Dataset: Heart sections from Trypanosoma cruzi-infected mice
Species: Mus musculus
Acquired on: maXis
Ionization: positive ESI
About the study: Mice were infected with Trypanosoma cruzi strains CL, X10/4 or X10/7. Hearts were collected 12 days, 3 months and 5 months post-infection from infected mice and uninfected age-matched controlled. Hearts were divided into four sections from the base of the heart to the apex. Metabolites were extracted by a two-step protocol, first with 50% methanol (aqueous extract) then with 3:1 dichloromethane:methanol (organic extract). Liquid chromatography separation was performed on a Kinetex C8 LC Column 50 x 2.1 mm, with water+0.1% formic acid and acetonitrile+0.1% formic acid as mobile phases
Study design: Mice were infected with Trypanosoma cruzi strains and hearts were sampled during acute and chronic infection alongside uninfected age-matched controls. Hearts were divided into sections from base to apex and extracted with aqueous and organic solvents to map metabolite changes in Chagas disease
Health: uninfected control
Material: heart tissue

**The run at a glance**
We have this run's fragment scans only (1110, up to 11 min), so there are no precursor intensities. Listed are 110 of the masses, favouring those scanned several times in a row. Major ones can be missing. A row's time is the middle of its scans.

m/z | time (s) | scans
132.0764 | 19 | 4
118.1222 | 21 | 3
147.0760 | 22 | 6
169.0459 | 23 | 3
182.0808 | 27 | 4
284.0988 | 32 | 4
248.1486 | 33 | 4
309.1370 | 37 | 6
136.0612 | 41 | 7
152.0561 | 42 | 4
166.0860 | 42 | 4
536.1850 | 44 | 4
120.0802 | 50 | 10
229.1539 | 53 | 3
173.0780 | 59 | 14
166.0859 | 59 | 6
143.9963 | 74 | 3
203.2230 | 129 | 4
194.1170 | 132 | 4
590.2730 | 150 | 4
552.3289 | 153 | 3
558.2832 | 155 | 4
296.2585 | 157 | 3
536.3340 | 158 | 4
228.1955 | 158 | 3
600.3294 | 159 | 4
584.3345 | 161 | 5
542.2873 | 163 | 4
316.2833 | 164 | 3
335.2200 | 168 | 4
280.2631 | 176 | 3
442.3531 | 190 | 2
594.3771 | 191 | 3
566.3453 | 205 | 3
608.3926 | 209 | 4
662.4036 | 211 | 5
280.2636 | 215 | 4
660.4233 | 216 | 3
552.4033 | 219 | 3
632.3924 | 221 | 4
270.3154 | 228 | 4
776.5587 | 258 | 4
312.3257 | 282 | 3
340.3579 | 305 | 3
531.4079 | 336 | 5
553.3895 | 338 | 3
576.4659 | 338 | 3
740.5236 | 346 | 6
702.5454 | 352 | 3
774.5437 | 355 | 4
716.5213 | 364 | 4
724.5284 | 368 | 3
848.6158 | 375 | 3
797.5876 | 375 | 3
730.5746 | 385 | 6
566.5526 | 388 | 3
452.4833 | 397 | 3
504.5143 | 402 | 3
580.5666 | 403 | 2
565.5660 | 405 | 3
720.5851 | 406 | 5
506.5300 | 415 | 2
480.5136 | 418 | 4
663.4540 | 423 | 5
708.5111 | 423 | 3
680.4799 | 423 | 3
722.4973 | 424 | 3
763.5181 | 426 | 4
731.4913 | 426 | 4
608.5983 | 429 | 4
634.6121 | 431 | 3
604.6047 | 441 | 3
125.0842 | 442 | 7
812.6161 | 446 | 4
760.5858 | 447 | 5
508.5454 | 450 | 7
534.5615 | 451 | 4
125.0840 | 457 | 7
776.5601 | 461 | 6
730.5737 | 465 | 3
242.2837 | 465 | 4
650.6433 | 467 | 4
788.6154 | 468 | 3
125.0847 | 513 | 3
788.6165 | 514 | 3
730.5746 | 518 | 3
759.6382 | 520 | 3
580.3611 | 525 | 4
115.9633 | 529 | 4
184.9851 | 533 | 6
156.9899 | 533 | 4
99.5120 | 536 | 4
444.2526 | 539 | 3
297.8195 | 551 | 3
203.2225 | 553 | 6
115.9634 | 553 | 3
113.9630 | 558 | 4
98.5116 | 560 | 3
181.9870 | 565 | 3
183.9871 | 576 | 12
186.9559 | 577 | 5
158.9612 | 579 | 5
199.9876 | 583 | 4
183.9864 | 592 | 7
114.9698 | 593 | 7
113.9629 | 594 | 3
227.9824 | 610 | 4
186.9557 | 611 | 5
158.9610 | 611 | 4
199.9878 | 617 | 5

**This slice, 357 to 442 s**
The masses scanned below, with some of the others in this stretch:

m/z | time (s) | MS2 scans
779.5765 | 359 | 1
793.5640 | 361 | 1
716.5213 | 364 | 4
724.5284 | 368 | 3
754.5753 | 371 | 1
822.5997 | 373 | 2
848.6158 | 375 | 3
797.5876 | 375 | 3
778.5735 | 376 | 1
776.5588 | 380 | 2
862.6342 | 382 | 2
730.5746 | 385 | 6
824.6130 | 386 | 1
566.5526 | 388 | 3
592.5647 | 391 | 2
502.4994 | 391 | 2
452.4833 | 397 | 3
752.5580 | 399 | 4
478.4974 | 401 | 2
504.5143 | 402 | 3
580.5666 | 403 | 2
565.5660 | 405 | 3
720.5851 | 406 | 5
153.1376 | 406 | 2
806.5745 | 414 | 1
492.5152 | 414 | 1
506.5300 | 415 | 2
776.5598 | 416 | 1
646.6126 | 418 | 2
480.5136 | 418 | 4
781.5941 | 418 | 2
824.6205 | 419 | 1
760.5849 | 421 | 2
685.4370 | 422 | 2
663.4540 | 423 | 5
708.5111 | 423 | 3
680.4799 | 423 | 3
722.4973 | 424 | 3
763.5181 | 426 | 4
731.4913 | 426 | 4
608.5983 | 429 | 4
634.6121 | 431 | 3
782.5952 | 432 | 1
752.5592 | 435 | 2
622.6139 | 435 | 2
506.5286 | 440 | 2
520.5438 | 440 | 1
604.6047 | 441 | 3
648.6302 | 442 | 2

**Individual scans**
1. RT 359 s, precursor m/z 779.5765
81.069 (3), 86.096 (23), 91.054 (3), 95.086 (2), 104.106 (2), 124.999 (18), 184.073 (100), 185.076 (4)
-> Ion formula probably C45H81NO7P+. Class: Glycerophospholipids. What was isolated is the M+1 isotope of that ion.

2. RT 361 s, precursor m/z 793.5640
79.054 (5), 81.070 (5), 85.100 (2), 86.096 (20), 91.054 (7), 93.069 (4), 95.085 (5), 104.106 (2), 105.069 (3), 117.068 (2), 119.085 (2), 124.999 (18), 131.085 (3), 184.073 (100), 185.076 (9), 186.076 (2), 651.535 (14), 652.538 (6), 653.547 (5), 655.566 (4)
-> Small ions: 95.085 C7H11+, 91.054 C7H7+, 86.096 C5H12N+, 81.070 C6H9+, 79.054 C6H7+. No formula scored well. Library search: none.

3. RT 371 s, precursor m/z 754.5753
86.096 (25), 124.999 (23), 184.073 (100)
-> Ion formula probably C43H81NO7P+.

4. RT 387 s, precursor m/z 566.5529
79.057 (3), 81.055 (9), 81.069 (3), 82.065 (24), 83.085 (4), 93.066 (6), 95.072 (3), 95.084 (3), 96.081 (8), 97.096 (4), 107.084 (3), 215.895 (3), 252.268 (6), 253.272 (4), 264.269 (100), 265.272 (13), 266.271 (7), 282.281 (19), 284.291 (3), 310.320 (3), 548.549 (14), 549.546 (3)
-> Ion formula probably C36H72NO3+. This scan alone may not settle the call.

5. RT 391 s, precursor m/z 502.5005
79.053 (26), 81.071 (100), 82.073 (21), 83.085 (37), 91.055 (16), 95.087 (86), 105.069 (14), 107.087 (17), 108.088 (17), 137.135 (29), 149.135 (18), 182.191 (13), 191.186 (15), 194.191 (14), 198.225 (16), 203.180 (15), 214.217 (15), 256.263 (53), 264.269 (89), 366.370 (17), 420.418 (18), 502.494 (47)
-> Small ions: 105.069 C8H9+, 83.085 C6H11+, 79.053 C6H7+. No formula scored well. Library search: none.

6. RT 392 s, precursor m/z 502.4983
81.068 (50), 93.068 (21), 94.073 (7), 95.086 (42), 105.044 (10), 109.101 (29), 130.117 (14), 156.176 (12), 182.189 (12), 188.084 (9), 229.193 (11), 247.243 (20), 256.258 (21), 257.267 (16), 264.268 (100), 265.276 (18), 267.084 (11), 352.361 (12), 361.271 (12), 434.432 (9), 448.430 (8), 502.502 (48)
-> Ion formula probably C34H64NO+.

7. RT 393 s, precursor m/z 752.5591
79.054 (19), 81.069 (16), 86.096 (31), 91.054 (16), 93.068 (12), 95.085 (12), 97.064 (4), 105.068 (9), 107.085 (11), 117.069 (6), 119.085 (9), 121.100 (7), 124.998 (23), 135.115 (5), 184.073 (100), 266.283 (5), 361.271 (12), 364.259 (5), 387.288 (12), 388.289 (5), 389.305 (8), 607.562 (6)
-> The ion is C43H79NO7P+. This scan alone may not settle the call.
Peak assignments: 79.054 C6H7+; 81.069 C6H9+; 86.096 C5H12N+; 91.054 C7H7+; 93.068 C7H9+; 95.085 C7H11+; 97.064 C6H9O+; 105.068 C8H9+; 107.085 C8H11+; 117.069 C9H9+; 119.085 C9H11+; 121.100 C9H13+; 266.283 C18H36N+; 361.271 C23H37O3+; 364.259 C18H39NO4P+; 387.288 C25H39O3+; 607.562 C39H75O4+

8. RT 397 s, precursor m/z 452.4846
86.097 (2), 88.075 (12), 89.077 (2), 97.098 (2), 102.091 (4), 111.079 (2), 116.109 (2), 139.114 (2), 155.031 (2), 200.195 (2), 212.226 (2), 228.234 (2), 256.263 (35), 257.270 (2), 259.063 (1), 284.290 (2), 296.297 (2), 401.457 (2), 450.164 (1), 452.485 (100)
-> Small ions: 102.091 C5H12NO+, 88.075 C4H10NO+, 86.097 C5H12N+. No formula scored well. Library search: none.

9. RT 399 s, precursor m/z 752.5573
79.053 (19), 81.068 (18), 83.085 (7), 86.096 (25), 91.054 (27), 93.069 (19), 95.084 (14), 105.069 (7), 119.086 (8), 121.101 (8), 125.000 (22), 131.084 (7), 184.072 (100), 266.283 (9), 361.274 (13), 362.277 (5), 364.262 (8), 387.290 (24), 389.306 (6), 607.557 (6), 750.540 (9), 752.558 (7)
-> Ion formula probably C43H79NO7P+. Class: Glycerophospholipids. This scan alone may not settle the call.
Peak assignments: 79.053 C6H7+; 83.085 C6H11+; 86.096 C5H12N+; 91.054 C7H7+; 93.069 C7H9+; 95.084 C7H11+; 105.069 C8H9+; 121.101 C9H13+; 131.084 C10H11+; 266.283 C18H36N+; 361.274 C26H35N+•; 364.262 C25H34NO+; 387.290 C28H37N+•; 752.558 C43H79NO7P+ precursor

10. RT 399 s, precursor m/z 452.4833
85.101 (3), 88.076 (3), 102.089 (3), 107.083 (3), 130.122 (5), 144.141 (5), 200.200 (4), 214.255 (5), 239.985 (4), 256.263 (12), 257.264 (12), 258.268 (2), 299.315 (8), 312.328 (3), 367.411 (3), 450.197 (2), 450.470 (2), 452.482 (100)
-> Ion formula probably C30H62NO+.

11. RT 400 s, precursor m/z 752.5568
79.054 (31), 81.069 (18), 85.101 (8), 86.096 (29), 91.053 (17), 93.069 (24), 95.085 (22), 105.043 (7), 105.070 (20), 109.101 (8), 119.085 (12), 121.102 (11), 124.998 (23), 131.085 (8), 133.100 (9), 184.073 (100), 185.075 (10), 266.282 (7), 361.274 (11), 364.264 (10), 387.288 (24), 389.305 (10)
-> Ion formula probably C43H79NO7P+. This scan alone may not settle the call.
Peak assignments: 79.054 C6H7+; 81.069 C6H9+; 85.101 C6H13+; 86.096 C5H12N+; 91.053 C7H7+; 93.069 C7H9+; 95.085 C7H11+; 109.101 C8H13+; 119.085 C9H11+; 131.085 C10H11+; 133.100 C10H13+; 266.282 C18H36N+; 361.274 C26H35N+•; 387.288 C25H39O3+; 389.305 C28H39N+•

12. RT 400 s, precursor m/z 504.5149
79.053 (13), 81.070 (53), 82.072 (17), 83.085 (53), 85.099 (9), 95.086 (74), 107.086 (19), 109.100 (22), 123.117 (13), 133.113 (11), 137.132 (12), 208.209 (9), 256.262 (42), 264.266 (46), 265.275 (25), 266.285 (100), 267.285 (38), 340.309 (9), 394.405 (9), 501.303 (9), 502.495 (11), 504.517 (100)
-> Small ions: 109.100 C8H13+, 83.085 C6H11+. No formula scored well. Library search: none.

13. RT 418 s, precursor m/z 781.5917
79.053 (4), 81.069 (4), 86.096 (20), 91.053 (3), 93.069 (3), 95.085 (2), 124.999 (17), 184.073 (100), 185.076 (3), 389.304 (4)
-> Ion formula probably C45H83NO7P+. What was isolated is the M+1 isotope of that ion.

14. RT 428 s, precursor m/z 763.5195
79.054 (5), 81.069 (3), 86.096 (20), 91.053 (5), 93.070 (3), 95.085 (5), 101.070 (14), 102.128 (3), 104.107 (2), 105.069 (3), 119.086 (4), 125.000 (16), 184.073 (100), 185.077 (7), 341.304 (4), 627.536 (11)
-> Small ions: 101.070 C4H9N2O+, 95.085 C7H11+, 86.096 C5H12N+. No formula scored well. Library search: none.

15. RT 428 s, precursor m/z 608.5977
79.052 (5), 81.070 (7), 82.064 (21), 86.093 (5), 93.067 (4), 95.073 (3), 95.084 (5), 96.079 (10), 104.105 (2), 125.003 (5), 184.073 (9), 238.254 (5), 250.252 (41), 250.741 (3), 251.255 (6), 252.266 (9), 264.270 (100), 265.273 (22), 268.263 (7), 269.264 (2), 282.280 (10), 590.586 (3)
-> The ion is C39H78NO3+.

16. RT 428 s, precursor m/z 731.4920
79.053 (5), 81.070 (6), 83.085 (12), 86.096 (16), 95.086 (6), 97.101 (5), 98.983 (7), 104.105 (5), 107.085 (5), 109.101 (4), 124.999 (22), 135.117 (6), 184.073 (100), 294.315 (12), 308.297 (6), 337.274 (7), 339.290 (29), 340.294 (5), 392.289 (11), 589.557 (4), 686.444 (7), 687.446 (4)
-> Small ions: 107.085 C8H11+, 86.096 C5H12N+, 83.085 C6H11+, 81.070 C6H9+. No formula scored well. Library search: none.

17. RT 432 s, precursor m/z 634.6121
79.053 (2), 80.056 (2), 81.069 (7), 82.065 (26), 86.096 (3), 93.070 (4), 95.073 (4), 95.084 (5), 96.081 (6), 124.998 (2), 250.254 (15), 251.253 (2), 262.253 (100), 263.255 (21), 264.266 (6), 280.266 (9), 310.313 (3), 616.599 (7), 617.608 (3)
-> The ion is C41H80NO3+. This scan alone may not settle the call.

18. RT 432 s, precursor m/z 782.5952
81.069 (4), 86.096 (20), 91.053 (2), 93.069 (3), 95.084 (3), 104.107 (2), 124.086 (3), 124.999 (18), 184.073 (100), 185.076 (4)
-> Ion formula probably C45H83NO7P+. What was isolated is the M+2 isotope of that ion.

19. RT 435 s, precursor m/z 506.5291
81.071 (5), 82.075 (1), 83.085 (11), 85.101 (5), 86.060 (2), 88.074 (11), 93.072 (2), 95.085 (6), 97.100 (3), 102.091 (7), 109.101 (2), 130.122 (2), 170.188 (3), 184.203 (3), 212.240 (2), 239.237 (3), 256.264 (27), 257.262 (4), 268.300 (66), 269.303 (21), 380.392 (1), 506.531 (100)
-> Small ions: 102.091 C5H12NO+, 95.085 C7H11+, 88.074 C4H10NO+, 85.101 C6H13+, 83.085 C6H11+. No formula scored well. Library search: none.

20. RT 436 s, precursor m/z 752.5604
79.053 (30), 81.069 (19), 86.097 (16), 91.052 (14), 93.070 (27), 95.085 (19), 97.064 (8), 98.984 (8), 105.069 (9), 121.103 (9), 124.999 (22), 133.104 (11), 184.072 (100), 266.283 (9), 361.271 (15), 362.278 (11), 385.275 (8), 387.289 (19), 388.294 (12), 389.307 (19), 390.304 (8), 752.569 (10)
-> The ion is C43H79NO7P+. Class: Glycerophospholipids. This scan alone may not settle the call.
Peak assignments: 79.053 C6H7+; 81.069 C6H9+; 93.070 C7H9+; 95.085 C7H11+; 97.064 C6H9O+; 98.984 H4O4P+; 105.069 C8H9+; 266.283 C18H36N+; 361.271 C23H37O3+; 362.278 C19H41NO3P+; 388.294 C21H43NO3P+; 389.307 C28H39N+•

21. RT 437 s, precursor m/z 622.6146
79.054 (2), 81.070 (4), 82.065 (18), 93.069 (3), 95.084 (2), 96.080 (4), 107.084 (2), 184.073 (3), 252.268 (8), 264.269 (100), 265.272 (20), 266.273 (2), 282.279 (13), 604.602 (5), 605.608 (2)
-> The ion is C40H80NO3+. This scan alone may not settle the call.

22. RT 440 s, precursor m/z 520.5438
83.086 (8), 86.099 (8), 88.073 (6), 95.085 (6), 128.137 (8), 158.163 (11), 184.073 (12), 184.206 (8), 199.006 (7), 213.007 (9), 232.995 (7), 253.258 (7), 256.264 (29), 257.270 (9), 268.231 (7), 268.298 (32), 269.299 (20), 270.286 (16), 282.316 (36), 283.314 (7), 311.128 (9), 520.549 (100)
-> Small ions: 158.163 C8H20N3+, 95.085 C7H11+. No formula scored well. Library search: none.

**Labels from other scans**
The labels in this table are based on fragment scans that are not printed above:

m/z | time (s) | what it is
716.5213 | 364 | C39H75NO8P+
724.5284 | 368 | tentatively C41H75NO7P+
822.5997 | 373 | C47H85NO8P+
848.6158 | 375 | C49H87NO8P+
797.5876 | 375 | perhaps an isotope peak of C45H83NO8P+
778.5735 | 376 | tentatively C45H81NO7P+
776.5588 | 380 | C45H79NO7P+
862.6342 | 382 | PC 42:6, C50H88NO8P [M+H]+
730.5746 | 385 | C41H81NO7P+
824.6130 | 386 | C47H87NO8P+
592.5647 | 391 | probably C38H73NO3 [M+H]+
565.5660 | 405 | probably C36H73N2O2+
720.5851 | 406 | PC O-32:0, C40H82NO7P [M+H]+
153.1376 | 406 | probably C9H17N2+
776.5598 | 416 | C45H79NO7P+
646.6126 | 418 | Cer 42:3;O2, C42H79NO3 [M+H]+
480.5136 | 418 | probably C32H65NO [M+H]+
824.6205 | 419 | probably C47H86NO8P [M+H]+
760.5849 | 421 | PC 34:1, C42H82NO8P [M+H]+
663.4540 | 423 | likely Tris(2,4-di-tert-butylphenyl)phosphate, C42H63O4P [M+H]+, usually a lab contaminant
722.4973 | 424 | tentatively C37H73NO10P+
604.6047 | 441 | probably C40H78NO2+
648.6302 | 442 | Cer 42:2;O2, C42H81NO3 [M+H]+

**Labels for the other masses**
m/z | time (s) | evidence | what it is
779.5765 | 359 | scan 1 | perhaps an isotope peak of C45H81NO7P+
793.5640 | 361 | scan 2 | unlabelled
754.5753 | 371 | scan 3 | tentatively C43H81NO7P+
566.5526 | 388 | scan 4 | tentatively C36H72NO3+
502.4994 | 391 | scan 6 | tentatively C34H64NO+
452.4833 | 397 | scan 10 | tentatively C30H62NO+
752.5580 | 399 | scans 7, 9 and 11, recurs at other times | probably C43H79NO7P+ (perhaps background, or a peak's tail)
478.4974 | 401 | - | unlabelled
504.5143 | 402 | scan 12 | unlabelled
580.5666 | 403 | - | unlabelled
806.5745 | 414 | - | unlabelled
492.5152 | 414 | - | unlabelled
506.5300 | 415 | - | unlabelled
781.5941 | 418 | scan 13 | perhaps an isotope peak of C45H83NO7P+
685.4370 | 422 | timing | probably [M+Na]+ of the molecule that gives 663.4540 (likely Tris(2,4-di-tert-butylphenyl)phosphate), usually a lab contaminant
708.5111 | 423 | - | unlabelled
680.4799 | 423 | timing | probably [M+NH4]+ of the molecule that gives 663.4540 (likely Tris(2,4-di-tert-butylphenyl)phosphate), usually a lab contaminant
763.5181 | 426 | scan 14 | unlabelled
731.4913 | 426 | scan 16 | unlabelled
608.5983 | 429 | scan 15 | probably C39H78NO3+
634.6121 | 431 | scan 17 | probably C41H80NO3+
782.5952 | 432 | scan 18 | perhaps an isotope peak of C45H83NO7P+
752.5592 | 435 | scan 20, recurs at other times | probably C43H79NO7P+ (perhaps background, or a peak's tail)
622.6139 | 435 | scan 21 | probably C40H80NO3+
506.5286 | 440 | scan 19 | unlabelled
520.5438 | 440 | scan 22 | unlabelled

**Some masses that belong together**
- At 423 s, 3 masses probably come from one molecule, likely Tris(2,4-di-tert-butylphenyl)phosphate (C42H63O4P), usually a lab contaminant: 663.4540 [M+H]+, 685.4370 [M+Na]+ and 680.4799 [M+NH4]+.